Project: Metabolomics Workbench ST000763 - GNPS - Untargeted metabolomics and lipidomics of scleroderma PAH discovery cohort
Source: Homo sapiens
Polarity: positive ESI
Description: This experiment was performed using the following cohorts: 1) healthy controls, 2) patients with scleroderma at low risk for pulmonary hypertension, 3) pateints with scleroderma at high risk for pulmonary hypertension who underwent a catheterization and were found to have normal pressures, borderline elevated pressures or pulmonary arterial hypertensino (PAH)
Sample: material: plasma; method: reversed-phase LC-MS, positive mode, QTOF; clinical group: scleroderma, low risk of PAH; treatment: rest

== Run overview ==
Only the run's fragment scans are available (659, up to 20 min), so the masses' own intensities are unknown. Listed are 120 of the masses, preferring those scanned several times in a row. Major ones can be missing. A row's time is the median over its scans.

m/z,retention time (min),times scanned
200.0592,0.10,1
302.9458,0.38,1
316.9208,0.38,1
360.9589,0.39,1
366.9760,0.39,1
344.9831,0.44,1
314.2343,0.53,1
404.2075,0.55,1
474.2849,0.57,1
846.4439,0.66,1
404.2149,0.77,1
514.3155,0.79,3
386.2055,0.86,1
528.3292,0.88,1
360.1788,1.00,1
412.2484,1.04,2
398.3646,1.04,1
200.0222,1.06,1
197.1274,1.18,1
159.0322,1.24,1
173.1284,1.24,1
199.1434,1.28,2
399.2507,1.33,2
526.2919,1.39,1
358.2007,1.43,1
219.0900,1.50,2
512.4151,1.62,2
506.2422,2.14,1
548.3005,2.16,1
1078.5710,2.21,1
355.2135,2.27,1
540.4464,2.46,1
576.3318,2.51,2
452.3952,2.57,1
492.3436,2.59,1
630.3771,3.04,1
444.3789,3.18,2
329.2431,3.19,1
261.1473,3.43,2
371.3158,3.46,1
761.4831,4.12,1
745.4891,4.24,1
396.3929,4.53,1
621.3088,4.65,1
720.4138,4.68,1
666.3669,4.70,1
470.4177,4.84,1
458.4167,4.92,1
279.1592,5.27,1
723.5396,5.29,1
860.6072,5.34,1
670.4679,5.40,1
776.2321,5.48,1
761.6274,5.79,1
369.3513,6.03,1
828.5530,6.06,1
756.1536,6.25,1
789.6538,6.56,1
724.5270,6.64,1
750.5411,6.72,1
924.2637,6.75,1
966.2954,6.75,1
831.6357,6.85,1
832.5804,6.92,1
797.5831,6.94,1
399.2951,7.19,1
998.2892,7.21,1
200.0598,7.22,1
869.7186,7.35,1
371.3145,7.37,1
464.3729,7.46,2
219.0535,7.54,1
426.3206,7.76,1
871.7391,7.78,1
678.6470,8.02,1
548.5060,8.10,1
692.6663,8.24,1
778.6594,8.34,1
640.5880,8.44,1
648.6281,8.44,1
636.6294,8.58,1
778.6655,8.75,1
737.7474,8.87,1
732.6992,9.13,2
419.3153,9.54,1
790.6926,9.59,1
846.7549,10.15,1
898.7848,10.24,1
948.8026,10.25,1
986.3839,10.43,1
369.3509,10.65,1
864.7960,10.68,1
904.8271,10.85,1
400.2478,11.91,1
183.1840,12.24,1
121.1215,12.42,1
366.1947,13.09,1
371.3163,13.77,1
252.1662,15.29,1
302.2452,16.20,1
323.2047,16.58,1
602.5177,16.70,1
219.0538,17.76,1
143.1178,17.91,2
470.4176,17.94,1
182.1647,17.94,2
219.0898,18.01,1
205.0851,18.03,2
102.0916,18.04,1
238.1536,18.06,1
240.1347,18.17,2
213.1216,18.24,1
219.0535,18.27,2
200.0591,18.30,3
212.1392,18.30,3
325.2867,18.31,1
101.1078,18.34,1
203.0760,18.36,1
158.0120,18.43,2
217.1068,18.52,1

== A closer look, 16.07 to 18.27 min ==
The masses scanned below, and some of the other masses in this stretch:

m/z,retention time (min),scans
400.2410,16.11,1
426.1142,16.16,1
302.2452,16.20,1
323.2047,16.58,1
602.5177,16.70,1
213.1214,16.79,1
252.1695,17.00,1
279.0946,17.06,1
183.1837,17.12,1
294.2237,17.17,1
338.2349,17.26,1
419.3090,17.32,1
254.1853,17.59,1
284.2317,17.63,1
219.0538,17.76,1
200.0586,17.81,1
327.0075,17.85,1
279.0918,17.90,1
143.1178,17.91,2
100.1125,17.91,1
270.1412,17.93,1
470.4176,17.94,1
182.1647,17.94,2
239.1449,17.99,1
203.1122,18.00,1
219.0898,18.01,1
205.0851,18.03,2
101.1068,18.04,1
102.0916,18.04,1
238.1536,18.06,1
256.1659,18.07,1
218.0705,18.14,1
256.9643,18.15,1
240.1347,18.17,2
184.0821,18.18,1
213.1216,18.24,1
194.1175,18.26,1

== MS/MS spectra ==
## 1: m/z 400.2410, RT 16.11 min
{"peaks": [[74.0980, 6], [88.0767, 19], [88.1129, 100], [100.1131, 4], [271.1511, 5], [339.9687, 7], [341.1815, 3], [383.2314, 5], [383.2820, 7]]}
Low-mass fragments fit 88.1129 C5H14N+, 88.0767 C4H10NO+. Tentative formulas, best first: C23H34N3OS+, score 0.11. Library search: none.

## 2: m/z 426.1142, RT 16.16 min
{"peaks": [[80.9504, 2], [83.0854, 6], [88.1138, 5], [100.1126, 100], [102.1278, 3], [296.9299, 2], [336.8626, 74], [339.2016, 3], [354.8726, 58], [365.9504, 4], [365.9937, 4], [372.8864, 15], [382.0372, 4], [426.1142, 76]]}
Low-mass fragments fit 100.1126 C6H14N+, 83.0854 C6H11+. No formula scored well. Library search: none.

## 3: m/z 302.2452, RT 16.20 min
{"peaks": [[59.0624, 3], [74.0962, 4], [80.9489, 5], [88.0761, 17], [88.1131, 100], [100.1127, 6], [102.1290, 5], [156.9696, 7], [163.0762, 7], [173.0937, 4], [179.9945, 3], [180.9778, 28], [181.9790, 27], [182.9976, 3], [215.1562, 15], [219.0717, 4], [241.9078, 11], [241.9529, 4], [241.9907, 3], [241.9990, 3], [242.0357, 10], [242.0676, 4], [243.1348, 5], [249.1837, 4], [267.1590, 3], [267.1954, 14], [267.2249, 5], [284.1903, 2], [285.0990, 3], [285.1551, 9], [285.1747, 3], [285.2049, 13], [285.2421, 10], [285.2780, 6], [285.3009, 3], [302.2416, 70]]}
Low-mass fragments fit 100.1127 C6H14N+, 88.1131 C5H14N+, 88.0761 C4H10NO+. No formula scored well. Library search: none.

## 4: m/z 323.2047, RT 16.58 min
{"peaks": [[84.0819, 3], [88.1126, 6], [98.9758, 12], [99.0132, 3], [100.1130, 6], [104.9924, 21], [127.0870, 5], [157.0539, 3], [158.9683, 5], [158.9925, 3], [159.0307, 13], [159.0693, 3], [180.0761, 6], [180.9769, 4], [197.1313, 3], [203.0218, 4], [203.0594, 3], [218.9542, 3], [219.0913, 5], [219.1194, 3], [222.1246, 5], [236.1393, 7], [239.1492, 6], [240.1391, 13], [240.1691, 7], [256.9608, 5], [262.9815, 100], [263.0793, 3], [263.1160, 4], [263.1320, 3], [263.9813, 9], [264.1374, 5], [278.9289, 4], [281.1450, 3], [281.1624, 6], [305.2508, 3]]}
Low-mass fragments fit 100.1130 C6H14N+, 88.1126 C5H14N+. No formula scored well. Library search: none.

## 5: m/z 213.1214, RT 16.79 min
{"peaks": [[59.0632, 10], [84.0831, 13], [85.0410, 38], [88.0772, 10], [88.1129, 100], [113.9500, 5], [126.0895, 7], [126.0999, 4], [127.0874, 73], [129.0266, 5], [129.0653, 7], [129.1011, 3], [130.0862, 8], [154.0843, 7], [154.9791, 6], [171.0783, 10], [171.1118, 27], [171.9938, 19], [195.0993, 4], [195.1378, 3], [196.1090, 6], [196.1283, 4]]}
Precursor loses C2H2O to 171.1118. Low-mass fragments fit 129.0653 C5H9N2O2+, 88.1129 C5H14N+. No formula scored well. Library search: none.

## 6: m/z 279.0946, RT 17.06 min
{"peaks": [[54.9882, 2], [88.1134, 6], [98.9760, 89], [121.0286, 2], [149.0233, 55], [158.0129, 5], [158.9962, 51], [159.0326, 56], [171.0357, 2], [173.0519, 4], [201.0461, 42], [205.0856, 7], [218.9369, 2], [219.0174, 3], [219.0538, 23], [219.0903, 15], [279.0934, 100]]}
Composition C18H16OP+; not identified further. Some main peaks are unassigned, so the spectrum may be mixed.

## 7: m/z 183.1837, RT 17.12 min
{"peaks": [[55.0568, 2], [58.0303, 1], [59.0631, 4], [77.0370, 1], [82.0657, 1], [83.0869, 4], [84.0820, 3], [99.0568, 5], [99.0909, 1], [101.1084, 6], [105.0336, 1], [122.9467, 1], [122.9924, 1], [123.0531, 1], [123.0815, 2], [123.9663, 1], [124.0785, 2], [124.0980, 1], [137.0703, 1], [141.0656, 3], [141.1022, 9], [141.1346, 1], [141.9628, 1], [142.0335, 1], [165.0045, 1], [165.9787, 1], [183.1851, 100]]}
Assigned ions: 101.1084 C5H13N2+, 99.0909 C5H11N2+, 82.0657 C5H8N+. Ion C11H23N2+, likely [M+H]+ of C11H22N2; structure open.

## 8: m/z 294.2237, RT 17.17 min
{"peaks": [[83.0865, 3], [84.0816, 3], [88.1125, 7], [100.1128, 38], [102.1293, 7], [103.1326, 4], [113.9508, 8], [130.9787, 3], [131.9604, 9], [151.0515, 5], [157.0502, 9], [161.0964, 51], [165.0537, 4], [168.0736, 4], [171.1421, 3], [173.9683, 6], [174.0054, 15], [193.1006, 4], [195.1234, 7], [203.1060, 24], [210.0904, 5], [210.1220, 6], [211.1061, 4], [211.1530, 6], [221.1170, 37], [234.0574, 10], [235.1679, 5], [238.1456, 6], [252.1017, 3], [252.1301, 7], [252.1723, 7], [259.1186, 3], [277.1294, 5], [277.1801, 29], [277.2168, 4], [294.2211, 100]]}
Low-mass fragments fit 100.1128 C6H14N+, 88.1125 C5H14N+, 84.0816 C5H10N+, 83.0865 C6H11+. No formula scored well. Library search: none.

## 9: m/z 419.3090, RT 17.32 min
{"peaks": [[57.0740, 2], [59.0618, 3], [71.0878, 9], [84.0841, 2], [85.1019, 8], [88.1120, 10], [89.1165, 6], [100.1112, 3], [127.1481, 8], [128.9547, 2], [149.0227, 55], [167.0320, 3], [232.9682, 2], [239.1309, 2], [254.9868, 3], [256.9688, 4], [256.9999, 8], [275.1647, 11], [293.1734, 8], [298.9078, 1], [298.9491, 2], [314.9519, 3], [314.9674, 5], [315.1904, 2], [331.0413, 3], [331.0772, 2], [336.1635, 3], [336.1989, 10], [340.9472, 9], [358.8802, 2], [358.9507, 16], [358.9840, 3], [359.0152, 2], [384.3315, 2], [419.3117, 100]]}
Low-mass fragments fit 127.1481 C9H19+, 88.1120 C5H14N+, 85.1019 C6H13+. No formula scored well. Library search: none.

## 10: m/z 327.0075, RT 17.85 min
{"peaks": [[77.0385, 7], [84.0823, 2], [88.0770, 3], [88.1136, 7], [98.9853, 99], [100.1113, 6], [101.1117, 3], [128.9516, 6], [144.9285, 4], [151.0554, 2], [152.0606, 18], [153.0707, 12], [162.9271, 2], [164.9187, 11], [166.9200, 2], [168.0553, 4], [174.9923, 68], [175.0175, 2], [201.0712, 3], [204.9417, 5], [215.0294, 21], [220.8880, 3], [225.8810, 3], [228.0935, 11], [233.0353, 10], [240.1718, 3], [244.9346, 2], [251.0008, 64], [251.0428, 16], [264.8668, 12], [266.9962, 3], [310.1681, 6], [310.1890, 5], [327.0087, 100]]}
Tentative composition C9H19Cl3O4P+.

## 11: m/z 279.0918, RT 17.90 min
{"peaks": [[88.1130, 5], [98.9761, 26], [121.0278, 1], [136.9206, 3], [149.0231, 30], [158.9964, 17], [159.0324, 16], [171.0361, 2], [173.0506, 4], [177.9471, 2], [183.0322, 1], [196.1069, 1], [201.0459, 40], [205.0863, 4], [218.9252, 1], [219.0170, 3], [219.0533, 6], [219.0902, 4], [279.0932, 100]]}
Precursor loses C6H6 to 201.0459. [M+H]+ of C18H15OP: Triphenylphosphine oxide, O=P(c1ccccc1)(c1ccccc1)c1ccccc1, or an isomer much like it.

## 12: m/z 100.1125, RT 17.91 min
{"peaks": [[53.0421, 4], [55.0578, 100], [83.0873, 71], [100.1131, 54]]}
Composition C6H14N+; not identified further.

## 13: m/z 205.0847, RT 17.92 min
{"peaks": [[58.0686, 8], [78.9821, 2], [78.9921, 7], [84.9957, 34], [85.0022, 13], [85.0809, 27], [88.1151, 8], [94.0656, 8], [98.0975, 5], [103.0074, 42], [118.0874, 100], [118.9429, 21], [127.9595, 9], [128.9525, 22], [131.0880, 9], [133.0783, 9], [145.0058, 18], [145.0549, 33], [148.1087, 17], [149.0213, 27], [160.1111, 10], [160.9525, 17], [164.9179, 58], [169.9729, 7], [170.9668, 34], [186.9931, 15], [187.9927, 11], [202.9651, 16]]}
Precursor loses C4H8 to 149.0213. Tentative composition C12H13O3+. This spectrum alone may not be enough to confirm it. Some main peaks are unassigned, so the spectrum may be mixed.

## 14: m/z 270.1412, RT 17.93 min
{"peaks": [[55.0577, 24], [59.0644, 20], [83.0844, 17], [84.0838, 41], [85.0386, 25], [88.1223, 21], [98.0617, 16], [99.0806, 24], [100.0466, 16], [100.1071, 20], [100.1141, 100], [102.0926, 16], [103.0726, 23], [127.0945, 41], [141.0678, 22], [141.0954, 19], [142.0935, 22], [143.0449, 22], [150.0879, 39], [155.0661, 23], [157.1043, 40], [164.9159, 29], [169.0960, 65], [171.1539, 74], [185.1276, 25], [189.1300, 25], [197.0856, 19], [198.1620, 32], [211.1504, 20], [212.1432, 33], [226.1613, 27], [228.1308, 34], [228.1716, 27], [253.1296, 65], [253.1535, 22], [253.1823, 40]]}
Precursor loses C2H2O to 228.1308. Low-mass fragments fit 85.0386 C3H5N2O+, 83.0844 C6H11+. No formula scored well. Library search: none.

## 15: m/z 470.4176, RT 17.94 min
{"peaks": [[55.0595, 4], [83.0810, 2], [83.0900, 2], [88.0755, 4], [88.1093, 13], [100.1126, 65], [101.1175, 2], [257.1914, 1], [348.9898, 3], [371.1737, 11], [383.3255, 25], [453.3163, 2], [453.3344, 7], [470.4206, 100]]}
Tentative composition C28H56NO4+. A better scan would help confirm this.
Possible structures for C28H55NO4 [M+H]+ (probability):
- CCCCCCCCCCCCCCCCCOC(=O)C(CC(C)C)N(C)C(=O)OCCC: 0.05
- CCCCCCCCCCCCCCCCCCOC(=O)C(CC(C)C)N(C)C(=O)OCC: 0.04
- CCCCCCCCCCCCCCCCOC(=O)C(CC(C)C)N(C)C(=O)OCC(C)C: 0.04
- CCCCCCCCCCCCCCCOC(=O)C(CC(C)C)N(C)C(=O)OCC(C)(C)C: 0.04
- CCCCCCCCCCCCCCCCOC(=O)C(CC(C)C)N(C)C(=O)OCCCC: 0.03
- other: 0.80

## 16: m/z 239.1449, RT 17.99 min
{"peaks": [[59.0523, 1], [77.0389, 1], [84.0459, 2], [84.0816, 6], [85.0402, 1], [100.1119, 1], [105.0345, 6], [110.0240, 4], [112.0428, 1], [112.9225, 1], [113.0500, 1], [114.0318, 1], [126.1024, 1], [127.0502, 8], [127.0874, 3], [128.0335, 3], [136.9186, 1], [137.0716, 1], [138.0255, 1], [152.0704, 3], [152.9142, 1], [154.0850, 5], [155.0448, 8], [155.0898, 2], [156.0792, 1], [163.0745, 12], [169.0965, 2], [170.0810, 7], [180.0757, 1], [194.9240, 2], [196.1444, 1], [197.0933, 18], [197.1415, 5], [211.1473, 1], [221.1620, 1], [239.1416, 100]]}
Low-mass fragments fit 77.0389 C6H5+. No formula scored well. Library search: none.

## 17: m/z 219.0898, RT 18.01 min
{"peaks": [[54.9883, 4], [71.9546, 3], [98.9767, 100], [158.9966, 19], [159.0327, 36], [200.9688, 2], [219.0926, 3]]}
Likely metal adduct ion.

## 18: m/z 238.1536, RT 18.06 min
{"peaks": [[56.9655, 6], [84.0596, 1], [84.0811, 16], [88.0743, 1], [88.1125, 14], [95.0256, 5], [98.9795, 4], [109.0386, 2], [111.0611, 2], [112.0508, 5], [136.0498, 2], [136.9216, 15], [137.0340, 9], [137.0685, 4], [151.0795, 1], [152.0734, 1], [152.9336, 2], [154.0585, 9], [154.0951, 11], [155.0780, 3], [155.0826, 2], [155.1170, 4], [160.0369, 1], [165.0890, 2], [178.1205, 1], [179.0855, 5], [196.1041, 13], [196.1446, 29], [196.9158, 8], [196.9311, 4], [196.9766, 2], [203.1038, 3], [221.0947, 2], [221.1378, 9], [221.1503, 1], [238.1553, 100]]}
Low-mass fragments fit 88.1125 C5H14N+, 84.0811 C5H10N+. No formula scored well. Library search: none.

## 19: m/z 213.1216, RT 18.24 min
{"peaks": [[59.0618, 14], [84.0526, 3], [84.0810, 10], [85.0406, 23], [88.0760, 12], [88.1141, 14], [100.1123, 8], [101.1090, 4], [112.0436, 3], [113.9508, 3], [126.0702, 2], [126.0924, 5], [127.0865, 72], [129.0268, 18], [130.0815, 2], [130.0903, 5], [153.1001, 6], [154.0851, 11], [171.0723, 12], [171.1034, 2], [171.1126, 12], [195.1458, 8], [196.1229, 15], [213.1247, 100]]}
Low-mass fragments fit 100.1123 C6H14N+, 88.0760 C4H10NO+, 84.0810 C5H10N+. No formula scored well. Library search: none.

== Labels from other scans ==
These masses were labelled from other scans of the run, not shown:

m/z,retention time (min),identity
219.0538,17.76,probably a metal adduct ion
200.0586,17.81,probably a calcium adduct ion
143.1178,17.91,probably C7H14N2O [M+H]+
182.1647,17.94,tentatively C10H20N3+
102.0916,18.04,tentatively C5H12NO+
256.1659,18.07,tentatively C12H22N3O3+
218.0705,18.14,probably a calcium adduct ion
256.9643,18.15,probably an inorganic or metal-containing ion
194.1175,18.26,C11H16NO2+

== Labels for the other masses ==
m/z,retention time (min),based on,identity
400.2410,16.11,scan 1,unknown
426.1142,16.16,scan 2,unknown
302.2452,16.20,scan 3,unknown
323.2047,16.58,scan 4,unknown
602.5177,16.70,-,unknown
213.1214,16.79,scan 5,unknown
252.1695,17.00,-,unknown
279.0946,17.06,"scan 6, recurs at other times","probably C18H16OP+ (the spectrum may be mixed) (perhaps background, or a peak's tail)"
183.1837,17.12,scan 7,probably C11H22N2 [M+H]+
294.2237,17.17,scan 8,unknown
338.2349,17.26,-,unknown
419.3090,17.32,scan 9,unknown
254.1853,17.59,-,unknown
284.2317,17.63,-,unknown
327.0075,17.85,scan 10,tentatively C9H19Cl3O4P+
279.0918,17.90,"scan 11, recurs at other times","likely Triphenylphosphine oxide or an isomer, C18H15OP [M+H]+, usually a lab contaminant (perhaps background, or a peak's tail)"
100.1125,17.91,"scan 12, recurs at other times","probably C6H14N+ (perhaps background, or a peak's tail)"
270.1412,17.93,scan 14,unknown
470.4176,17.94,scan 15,tentatively C28H56NO4+
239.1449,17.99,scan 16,unknown
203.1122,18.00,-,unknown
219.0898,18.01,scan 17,probably a metal adduct ion
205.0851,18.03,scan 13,tentatively C12H13O3+ (the spectrum may be mixed)
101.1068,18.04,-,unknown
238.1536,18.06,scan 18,unknown
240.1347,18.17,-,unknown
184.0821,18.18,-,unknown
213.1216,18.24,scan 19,unknown